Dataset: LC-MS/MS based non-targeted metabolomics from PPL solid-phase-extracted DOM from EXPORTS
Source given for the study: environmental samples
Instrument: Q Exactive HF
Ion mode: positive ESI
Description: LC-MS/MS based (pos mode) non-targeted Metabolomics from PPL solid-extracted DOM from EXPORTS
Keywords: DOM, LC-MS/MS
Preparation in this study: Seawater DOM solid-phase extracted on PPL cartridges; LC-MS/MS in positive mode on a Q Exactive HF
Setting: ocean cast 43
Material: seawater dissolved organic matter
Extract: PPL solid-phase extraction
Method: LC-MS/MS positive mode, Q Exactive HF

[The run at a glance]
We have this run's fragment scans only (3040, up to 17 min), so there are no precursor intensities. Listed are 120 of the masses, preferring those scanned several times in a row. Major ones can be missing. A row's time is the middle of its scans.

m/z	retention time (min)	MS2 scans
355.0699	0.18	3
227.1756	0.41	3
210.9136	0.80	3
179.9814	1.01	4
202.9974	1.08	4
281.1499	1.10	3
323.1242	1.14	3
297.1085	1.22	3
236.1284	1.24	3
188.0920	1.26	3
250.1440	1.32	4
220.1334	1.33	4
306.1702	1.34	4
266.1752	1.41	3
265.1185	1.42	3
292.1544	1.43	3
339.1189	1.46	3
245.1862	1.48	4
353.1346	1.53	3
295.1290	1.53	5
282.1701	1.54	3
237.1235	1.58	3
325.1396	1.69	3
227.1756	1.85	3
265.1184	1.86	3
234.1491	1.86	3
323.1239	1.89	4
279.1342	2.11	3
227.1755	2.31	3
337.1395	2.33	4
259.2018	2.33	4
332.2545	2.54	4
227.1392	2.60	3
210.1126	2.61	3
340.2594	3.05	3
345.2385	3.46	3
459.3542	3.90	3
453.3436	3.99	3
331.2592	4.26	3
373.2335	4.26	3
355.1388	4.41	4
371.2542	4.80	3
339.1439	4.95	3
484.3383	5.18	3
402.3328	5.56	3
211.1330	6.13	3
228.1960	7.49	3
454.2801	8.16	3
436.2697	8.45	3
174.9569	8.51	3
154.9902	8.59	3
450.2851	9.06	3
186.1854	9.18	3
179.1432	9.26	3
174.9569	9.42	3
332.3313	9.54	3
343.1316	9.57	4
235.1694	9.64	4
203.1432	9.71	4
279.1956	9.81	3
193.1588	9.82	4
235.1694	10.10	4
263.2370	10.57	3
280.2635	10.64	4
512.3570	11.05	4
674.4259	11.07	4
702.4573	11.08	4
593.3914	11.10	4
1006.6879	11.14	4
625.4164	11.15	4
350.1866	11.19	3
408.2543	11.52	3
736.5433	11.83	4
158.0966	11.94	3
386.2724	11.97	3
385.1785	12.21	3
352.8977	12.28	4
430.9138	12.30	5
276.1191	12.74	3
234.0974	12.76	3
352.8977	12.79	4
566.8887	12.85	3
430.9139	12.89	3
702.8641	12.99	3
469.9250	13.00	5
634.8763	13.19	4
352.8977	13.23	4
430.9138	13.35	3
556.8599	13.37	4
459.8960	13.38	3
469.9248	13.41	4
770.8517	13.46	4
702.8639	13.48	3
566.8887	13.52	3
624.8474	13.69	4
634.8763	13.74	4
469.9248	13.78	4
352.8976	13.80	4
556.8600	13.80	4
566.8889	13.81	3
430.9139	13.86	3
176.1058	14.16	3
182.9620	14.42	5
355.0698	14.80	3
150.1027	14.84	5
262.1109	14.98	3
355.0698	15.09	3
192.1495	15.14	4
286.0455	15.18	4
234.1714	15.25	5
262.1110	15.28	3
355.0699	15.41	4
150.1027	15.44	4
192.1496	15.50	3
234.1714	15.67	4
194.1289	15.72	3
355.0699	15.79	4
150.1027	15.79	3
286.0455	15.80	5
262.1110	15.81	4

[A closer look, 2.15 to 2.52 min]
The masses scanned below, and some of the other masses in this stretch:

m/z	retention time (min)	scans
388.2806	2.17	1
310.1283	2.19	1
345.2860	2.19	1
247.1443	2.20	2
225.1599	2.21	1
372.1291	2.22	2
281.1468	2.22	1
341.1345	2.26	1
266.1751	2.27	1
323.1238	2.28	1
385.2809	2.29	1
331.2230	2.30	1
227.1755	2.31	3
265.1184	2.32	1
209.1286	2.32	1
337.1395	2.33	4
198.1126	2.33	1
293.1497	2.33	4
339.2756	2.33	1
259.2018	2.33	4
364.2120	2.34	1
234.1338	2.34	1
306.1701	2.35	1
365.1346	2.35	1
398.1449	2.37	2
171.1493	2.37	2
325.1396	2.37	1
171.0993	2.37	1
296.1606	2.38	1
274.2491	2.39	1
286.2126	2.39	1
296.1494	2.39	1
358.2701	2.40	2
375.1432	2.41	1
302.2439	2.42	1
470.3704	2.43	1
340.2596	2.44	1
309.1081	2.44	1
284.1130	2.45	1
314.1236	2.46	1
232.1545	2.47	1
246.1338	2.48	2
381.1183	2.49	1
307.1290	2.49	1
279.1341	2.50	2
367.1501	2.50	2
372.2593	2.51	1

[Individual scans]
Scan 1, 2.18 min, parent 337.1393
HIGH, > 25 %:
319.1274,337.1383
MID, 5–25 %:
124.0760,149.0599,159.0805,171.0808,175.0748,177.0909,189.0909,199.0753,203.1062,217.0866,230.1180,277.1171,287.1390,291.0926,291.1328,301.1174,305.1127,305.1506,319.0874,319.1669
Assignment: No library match. Formula: undetermined. Fragments with one fitting formula: 124.0760 C7H10NO+.

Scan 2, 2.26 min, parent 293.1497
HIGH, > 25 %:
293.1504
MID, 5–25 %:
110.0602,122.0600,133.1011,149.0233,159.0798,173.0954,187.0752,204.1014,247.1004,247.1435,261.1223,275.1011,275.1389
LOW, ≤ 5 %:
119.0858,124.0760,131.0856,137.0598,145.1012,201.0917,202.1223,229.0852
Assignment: Likely formula C15H20N2O4 ([M+H]+, ion C15H21N2O4+). Confidence 0.80.
Annotated peaks:
  110.0602 = C6H8NO+ (C9H13NO3 lost)
  119.0858 = C9H11+ (C6H10N2O4 lost)
  122.0600 = C7H8NO+ (C8H13NO3 lost)
  124.0760 = C7H10NO+ (C8H11NO3 lost)
  131.0856 = C10H11+ (C5H10N2O4 lost)
  133.1011 = C10H13+ (C5H8N2O4 lost)
  137.0598 = C8H9O2+ (C7H12N2O2 lost)
  145.1012 = C11H13+ (C4H8N2O4 lost)
  149.0233 = C8H5O3+ (C7H16N2O lost)
  187.0752 = C12H11O2+ (C3H10N2O2 lost)
  201.0917 = C13H13O2+ (C2H8N2O2 lost)
  293.1504 = C15H21N2O4+ precursor

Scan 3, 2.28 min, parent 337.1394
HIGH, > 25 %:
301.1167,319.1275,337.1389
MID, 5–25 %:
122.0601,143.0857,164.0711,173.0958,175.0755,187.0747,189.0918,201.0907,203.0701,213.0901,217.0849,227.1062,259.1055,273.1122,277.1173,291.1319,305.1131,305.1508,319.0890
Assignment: Best ion formula, uncertain: C16H21N2O6+. This scan alone may not settle the call.

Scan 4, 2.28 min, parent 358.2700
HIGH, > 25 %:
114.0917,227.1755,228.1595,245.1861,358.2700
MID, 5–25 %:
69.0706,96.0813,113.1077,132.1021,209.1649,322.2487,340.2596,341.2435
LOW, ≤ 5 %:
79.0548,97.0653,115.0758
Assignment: Likely 6-[6-(6-aminohexanoylamino)hexanoylamino]hexanoic acid, NCCCCCC(=O)NCCCCCC(=O)NCCCCCC(=O)O (C18H35N3O4, [M+H]+). Confidence 0.71.
Structure candidates for C18H35N3O4 [M+H]+, most likely first:
  6-[6-(6-aminohexanoylamino)hexanoylamino]hexanoic acid, NCCCCCC(=O)NCCCCCC(=O)NCCCCCC(=O)O: 0.71
  none of these: 0.29
Annotated peaks:
  69.0706 = C5H9+
  96.0813 = C6H10N+
  113.1077 = C6H13N2+
  114.0917 = C6H12NO+
  132.1021 = C6H14NO2+
  209.1649 = C12H21N2O+ (C6H15NO3 lost)
  227.1755 = C12H23N2O2+ (C6H13NO2 lost)
  228.1595 = C12H22NO3+ (C6H14N2O lost)
  245.1861 = C12H25N2O3+ (C6H11NO lost)
  358.2700 = C18H36N3O4+ precursor

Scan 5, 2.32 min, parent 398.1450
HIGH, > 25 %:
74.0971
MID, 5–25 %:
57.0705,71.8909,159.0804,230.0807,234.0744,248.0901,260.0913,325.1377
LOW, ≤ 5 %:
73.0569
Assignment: Best ion formula, uncertain: C18H24NO9+. This scan alone may not settle the call. Confidence 0.76.
Annotated peaks:
  57.0705 = C4H9+
  74.0971 = C4H12N+
  159.0804 = C11H11O+

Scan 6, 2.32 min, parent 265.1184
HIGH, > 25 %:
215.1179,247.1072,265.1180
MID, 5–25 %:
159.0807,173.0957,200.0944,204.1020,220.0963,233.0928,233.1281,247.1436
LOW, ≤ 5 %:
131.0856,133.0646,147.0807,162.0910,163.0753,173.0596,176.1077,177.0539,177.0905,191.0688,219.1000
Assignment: Composition C13H17N2O4+; not identified further.

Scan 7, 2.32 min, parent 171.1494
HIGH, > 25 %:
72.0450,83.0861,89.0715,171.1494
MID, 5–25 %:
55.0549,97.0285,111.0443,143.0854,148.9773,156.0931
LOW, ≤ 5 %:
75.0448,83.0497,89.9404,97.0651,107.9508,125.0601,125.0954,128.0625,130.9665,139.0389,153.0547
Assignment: Likely formula C9H18N2O ([M+H]+, ion C9H19N2O+). Confidence 0.88.
Structure candidates for C9H18N2O [M+H]+, most likely first:
  3-Cyclohexyl-1,1-dimethylurea, CN(C)C(=O)NC1CCCCC1: 0.14
  none of these: 0.86
Annotated peaks:
  55.0549 = C4H7+ (C5H12N2O lost)
  72.0450 = C3H6NO+ (C6H13N lost)
  83.0497 = C5H7O+ (C4H12N2 lost)
  83.0861 = C6H11+ (C3H8N2O lost)
  89.0715 = C3H9N2O+ (C6H10 lost)
  171.1494 = C9H19N2O+ precursor

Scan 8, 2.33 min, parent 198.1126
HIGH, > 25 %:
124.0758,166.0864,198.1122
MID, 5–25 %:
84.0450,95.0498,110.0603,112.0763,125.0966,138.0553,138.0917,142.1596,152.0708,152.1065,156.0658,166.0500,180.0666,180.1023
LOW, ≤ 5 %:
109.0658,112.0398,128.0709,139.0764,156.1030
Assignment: Composition C10H16NO3+; not identified further. This scan alone may not settle the call. Confidence 0.94.
Annotated peaks:
  84.0450 = C4H6NO+ (C6H10O2 lost)
  95.0498 = C6H7O+ (C4H9NO2 lost)
  109.0658 = C7H9O+ (C3H7NO2 lost)
  110.0603 = C6H8NO+ (C4H8O2 lost)
  112.0398 = C5H6NO2+ (C5H10O lost)
  112.0763 = C6H10NO+ (C4H6O2 lost)
  124.0758 = C7H10NO+ (C3H6O2 lost)
  125.0966 = C8H13O+ (C2H3NO2 lost)
  128.0709 = C6H10NO2+ (C4H6O lost)
  138.0553 = C7H8NO2+ (C3H8O lost)
  138.0917 = C8H12NO+ (C2H4O2 lost)
  139.0764 = C8H11O2+ (C2H5NO lost)
  152.0708 = C8H10NO2+ (C2H6O lost)
  156.0658 = C7H10NO3+ (C3H6 lost)
  156.1030 = C8H14NO2+ (C2H2O lost)
  166.0864 = C9H12NO2+ (CH4O lost)
  180.1023 = C10H14NO2+ (H2O lost)
  198.1122 = C10H16NO3+ precursor

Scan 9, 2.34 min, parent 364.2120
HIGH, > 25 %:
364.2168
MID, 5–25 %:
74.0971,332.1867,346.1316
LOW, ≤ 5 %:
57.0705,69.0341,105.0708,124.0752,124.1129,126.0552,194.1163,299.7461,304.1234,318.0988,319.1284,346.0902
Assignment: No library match. Formula: undetermined. Losses from the precursor: CH4O to 332.1867. Fragments with one fitting formula: 126.0552 C6H8NO2+, 124.1129 C8H14N+, 74.0971 C4H12N+, 69.0341 C4H5O+, 57.0705 C4H9+.

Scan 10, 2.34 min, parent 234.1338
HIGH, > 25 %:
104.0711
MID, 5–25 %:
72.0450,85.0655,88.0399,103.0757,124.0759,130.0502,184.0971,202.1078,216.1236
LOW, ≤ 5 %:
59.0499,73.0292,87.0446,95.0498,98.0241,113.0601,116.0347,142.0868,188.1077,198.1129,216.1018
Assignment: [M+H]+ of C10H19NO5; best candidate, uncertain: Methyl pantothenate, COC(=O)CCNC(=O)C(O)C(C)(C)CO. Confidence 0.64. Likely class: Carboxylic acids and derivatives.
Structure candidates for C10H19NO5 [M+H]+, most likely first:
  Methyl pantothenate, COC(=O)CCNC(=O)C(O)C(C)(C)CO: 0.64
  none of these: 0.36
Annotated peaks:
  72.0450 = C3H6NO+ (C7H14O4 lost)
  85.0655 = C5H9O+ (C5H11NO4 lost)
  88.0399 = C3H6NO2+ (C7H14O3 lost)
  103.0757 = C5H11O2+ (C5H9NO3 lost)
  104.0711 = C4H10NO2+ (C6H10O3 lost)
  124.0759 = C7H10NO+
  130.0502 = C5H8NO3+ (C5H12O2 lost)
  184.0971 = C9H14NO3+
  202.1078 = C9H16NO4+ (CH4O lost)
  216.1236 = C10H18NO4+ (H2O lost)

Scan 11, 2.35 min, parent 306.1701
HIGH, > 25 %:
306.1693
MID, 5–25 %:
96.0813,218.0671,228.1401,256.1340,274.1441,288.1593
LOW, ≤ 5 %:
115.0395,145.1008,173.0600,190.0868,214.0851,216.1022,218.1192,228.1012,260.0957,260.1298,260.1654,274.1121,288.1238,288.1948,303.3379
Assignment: Likely formula C17H23NO4 ([M+H]+, ion C17H24NO4+). Confidence 0.82.
Annotated peaks:
  96.0813 = C6H10N+
  115.0395 = C5H7O3+ (C12H17NO lost)
  145.1008 = C11H13+ (C6H11NO4 lost)
  173.0600 = C11H9O2+ (C6H15NO2 lost)
  190.0868 = C11H12NO2+ (C6H12O2 lost)
  216.1022 = C13H14NO2+ (C4H10O2 lost)
  218.1192 = C13H16NO2+ (C4H8O2 lost)
  228.1401 = C15H18NO+ (C2H6O3 lost)
  256.1340 = C16H18NO2+
  260.1298 = C15H18NO3+ (C2H6O lost)
  260.1654 = C16H22NO2+ (CH2O2 lost)
  274.1441 = C16H20NO3+ (CH4O lost)
  306.1693 = C17H24NO4+ precursor

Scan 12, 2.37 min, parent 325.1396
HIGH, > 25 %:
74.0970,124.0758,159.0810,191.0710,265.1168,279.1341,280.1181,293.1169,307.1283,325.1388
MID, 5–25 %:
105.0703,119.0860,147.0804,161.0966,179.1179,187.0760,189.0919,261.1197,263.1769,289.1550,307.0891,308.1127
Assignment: Best ion formula, uncertain: C15H21N2O6+. Confidence 0.85.
Annotated peaks:
  74.0970 = C4H12N+
  105.0703 = C8H9+
  119.0860 = C9H11+
  124.0758 = C7H10NO+
  147.0804 = C10H11O+ (C5H10N2O5 lost)
  159.0810 = C11H11O+ (C4H10N2O5 lost)
  161.0966 = C11H13O+ (C4H8N2O5 lost)
  179.1179 = C10H15N2O+ (C5H6O5 lost)
  187.0760 = C12H11O2+ (C3H10N2O4 lost)
  189.0919 = C12H13O2+ (C3H8N2O4 lost)
  191.0710 = C11H11O3+ (C4H10N2O3 lost)
  279.1341 = C14H19N2O4+ (CH2O2 lost)
  280.1181 = C14H18NO5+ (CH3NO lost)
  325.1388 = C15H21N2O6+ precursor

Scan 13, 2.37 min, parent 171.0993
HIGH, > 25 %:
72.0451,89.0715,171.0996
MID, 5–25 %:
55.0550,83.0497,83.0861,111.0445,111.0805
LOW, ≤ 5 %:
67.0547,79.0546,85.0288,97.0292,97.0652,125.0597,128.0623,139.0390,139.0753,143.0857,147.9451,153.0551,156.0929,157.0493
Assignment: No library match. Formula: undetermined. Fragments with one fitting formula: 111.0445 C6H7O2+.

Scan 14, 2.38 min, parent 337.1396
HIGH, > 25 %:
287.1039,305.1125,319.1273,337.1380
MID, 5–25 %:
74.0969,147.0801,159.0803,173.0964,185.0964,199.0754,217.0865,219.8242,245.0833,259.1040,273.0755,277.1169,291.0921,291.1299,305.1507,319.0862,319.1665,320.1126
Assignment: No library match. Formula: undetermined. Fragments with one fitting formula: 173.0964 C12H13O+, 74.0969 C4H12N+.

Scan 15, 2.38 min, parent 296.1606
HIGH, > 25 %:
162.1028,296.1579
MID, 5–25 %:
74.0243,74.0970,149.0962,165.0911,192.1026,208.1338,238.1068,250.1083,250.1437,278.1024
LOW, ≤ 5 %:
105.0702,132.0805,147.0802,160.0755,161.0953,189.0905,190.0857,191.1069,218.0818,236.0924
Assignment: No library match. Formula: undetermined. Fragments with one fitting formula: 162.1028 C9H12N3+, 149.0962 C10H13O+, 105.0702 C8H9+, 74.0970 C4H12N+, 74.0243 C2H4NO2+.

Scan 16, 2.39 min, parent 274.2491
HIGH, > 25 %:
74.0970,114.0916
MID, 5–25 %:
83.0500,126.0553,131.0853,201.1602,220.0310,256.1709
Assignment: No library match. Ranked ion formulas (unconfirmed): C14H32N3O2+ 0.54. Top candidate: [M+H]+ of C14H31N3O2. Under C14H32N3O2+: assigned product ions: 201.1602 C10H21N2O2+, 131.0853 C10H11+, 126.0553 C6H8NO2+, 114.0916 C6H12NO+, 83.0500 C5H7O+, 74.0970 C4H12N+.

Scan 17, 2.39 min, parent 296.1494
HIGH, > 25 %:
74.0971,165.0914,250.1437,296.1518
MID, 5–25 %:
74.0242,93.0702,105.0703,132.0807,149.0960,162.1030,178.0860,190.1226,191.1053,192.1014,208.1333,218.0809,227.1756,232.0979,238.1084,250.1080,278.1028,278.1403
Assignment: Likely formula C15H21NO5 ([M+H]+, ion C15H22NO5+). Confidence 0.93.
Annotated peaks:
  74.0242 = C2H4NO2+
  74.0971 = C4H12N+
  93.0702 = C7H9+
  105.0703 = C8H9+ (C7H13NO5 lost)
  132.0807 = C9H10N+ (C6H12O5 lost)
  149.0960 = C10H13O+ (C5H9NO4 lost)
  165.0914 = C10H13O2+ (C5H9NO3 lost)
  178.0860 = C10H12NO2+ (C5H10O3 lost)
  190.1226 = C12H16NO+ (C3H6O4 lost)
  208.1333 = C12H18NO2+ (C3H4O3 lost)
  232.0979 = C13H14NO3+
  238.1084 = C12H16NO4+ (C3H6O lost)
  250.1080 = C13H16NO4+ (C2H6O lost)
  278.1403 = C15H20NO4+ (H2O lost)
  296.1518 = C15H22NO5+ precursor

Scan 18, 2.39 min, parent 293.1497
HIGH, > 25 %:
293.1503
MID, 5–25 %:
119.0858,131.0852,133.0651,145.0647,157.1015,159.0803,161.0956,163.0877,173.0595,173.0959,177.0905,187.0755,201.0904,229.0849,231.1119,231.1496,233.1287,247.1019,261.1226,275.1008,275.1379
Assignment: Composition C15H21N2O4+; not identified further. This scan alone may not settle the call. Confidence 0.95.
Structure candidates for C15H20N2O4 [M+H]+, most likely first:
  Epiderstatin, CC1CC(C)C(O)=NC1=CC(=O)CC1CC(=O)N=C(O)C1: 0.21
  Bripiodionen, CC(C)C1OC(=C2C(=O)C(CC(N)=O)N=C2O)C=CC1C: 0.05
  COC(O)C1(C)C(C#N)=C(N)OC2=C1C(=O)CC(C)(C)C2: 0.03
  none of these: 0.71
Annotated peaks:
  119.0858 = C9H11+ (C6H10N2O4 lost)
  131.0852 = C10H11+ (C5H10N2O4 lost)
  133.0651 = C9H9O+ (C6H12N2O3 lost)
  145.0647 = C10H9O+ (C5H12N2O3 lost)
  157.1015 = C12H13+ (C3H8N2O4 lost)
  159.0803 = C11H11O+ (C4H10N2O3 lost)
  163.0877 = C9H11N2O+ (C6H10O3 lost)
  173.0595 = C11H9O2+ (C4H12N2O2 lost)
  173.0959 = C12H13O+ (C3H8N2O3 lost)
  187.0755 = C12H11O2+ (C3H10N2O2 lost)
  231.1496 = C14H19N2O+ (CH2O3 lost)
  233.1287 = C13H17N2O2+ (C2H4O2 lost)
  293.1503 = C15H21N2O4+ precursor

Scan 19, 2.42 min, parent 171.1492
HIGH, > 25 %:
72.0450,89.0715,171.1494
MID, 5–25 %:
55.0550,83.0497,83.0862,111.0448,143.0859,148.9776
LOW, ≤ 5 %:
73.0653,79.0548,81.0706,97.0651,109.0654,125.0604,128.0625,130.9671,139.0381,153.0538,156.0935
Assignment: Likely formula C9H18N2O ([M+H]+, ion C9H19N2O+). Confidence 0.88.
Structure candidates for C9H18N2O [M+H]+, most likely first:
  3-Cyclohexyl-1,1-dimethylurea, CN(C)C(=O)NC1CCCCC1: 0.14
  none of these: 0.86
Annotated peaks:
  55.0550 = C4H7+ (C5H12N2O lost)
  72.0450 = C3H6NO+ (C6H13N lost)
  83.0497 = C5H7O+ (C4H12N2 lost)
  83.0862 = C6H11+ (C3H8N2O lost)
  89.0715 = C3H9N2O+ (C6H10 lost)
  171.1494 = C9H19N2O+ precursor

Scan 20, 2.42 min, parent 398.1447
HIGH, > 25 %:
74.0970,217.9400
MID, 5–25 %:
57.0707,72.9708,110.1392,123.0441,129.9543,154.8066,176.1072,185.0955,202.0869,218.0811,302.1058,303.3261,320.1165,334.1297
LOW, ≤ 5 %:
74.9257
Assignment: Best ion formula, uncertain: C18H24NO9+. This scan alone may not settle the call. Confidence 0.76.
Annotated peaks:
  57.0707 = C4H9+
  74.0970 = C4H12N+
  123.0441 = C7H7O2+
  176.1072 = C11H14NO+
  202.0869 = C12H12NO2+ (C6H12O7 lost)
  218.0811 = C12H12NO3+ (C6H12O6 lost)
  334.1297 = C17H20NO6+ (CH2O2 + H2O lost)

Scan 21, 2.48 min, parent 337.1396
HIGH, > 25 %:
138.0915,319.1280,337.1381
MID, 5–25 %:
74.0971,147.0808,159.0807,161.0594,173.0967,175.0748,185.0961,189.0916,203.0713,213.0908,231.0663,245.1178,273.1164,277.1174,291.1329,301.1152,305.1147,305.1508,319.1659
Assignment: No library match. Formula: undetermined. Losses from the precursor: CH4O to 305.1147. Fragments with one fitting formula: 159.0807 C11H11O+, 138.0915 C8H12NO+, 74.0971 C4H12N+.

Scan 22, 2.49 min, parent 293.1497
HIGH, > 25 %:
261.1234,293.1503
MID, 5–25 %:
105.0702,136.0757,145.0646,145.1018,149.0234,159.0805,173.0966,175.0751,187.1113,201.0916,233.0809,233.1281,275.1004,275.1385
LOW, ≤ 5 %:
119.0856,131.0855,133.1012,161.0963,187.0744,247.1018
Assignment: Likely formula C15H20N2O4 ([M+H]+, ion C15H21N2O4+). Confidence 0.79.
Annotated peaks:
  105.0702 = C8H9+ (C7H12N2O4 lost)
  119.0856 = C9H11+ (C6H10N2O4 lost)
  131.0855 = C10H11+ (C5H10N2O4 lost)
  133.1012 = C10H13+ (C5H8N2O4 lost)
  136.0757 = C8H10NO+ (C7H11NO3 lost)
  145.0646 = C10H9O+ (C5H12N2O3 lost)
  145.1018 = C11H13+ (C4H8N2O4 lost)
  149.0234 = C8H5O3+ (C7H16N2O lost)
  159.0805 = C11H11O+ (C4H10N2O3 lost)
  161.0963 = C11H13O+ (C4H8N2O3 lost)
  173.0966 = C12H13O+ (C3H8N2O3 lost)
  175.0751 = C11H11O2+ (C4H10N2O2 lost)
  201.0916 = C13H13O2+ (C2H8N2O2 lost)
  233.0809 = C13H13O4+ (C2H8N2 lost)
  261.1234 = C14H17N2O3+ (CH4O lost)
  293.1503 = C15H21N2O4+ precursor

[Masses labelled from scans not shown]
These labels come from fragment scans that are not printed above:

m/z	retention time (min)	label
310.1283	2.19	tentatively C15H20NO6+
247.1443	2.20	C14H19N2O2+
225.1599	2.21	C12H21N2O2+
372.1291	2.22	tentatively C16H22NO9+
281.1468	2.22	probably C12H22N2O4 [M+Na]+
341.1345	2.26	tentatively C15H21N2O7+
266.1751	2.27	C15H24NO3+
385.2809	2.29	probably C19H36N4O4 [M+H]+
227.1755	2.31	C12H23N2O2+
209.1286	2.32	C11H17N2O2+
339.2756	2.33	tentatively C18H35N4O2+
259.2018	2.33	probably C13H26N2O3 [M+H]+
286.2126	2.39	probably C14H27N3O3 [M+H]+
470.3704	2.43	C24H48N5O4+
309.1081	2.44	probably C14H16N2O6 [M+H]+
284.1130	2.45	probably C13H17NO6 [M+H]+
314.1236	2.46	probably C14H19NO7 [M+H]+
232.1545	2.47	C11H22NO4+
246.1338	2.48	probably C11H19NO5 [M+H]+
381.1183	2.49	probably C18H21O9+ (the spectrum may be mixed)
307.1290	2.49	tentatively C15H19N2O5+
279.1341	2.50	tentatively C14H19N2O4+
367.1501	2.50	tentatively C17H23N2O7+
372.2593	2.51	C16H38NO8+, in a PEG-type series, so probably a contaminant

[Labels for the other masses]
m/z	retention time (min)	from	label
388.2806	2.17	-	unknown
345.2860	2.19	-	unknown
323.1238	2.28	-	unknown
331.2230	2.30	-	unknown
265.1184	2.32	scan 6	probably C13H17N2O4+
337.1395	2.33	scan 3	tentatively C16H21N2O6+
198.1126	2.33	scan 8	probably C10H16NO3+
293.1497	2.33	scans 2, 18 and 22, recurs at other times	probably C15H20N2O4 [M+H]+ (perhaps background, or a peak's tail)
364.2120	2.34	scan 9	unknown
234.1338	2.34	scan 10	tentatively Methyl pantothenate, C10H19NO5 [M+H]+
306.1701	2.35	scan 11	probably C17H23NO4 [M+H]+
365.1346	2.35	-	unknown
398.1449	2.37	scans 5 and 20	tentatively C18H24NO9+
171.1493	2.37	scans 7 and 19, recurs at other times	probably C9H18N2O [M+H]+ (perhaps background, or a peak's tail)
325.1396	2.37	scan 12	tentatively C15H21N2O6+
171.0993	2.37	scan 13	unknown
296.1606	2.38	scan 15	unknown
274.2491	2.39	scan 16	unknown
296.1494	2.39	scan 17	probably C15H21NO5 [M+H]+
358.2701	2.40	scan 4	likely 6-[6-(6-aminohexanoylamino)hexanoylamino]hexanoic acid, C18H35N3O4 [M+H]+, usually a lab contaminant
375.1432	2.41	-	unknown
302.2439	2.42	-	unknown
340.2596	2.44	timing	probably [M+H-H2O]+ of the molecule that gives 358.2701 (C18H35N3O4), usually a lab contaminant

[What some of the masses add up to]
- At 2.40 min, 2 masses probably come from one molecule, likely 6-[6-(6-aminohexanoylamino)hexanoylamino]hexanoic acid (C18H35N3O4), usually a lab contaminant: 358.2701 [M+H]+ and 340.2596 [M+H-H2O]+.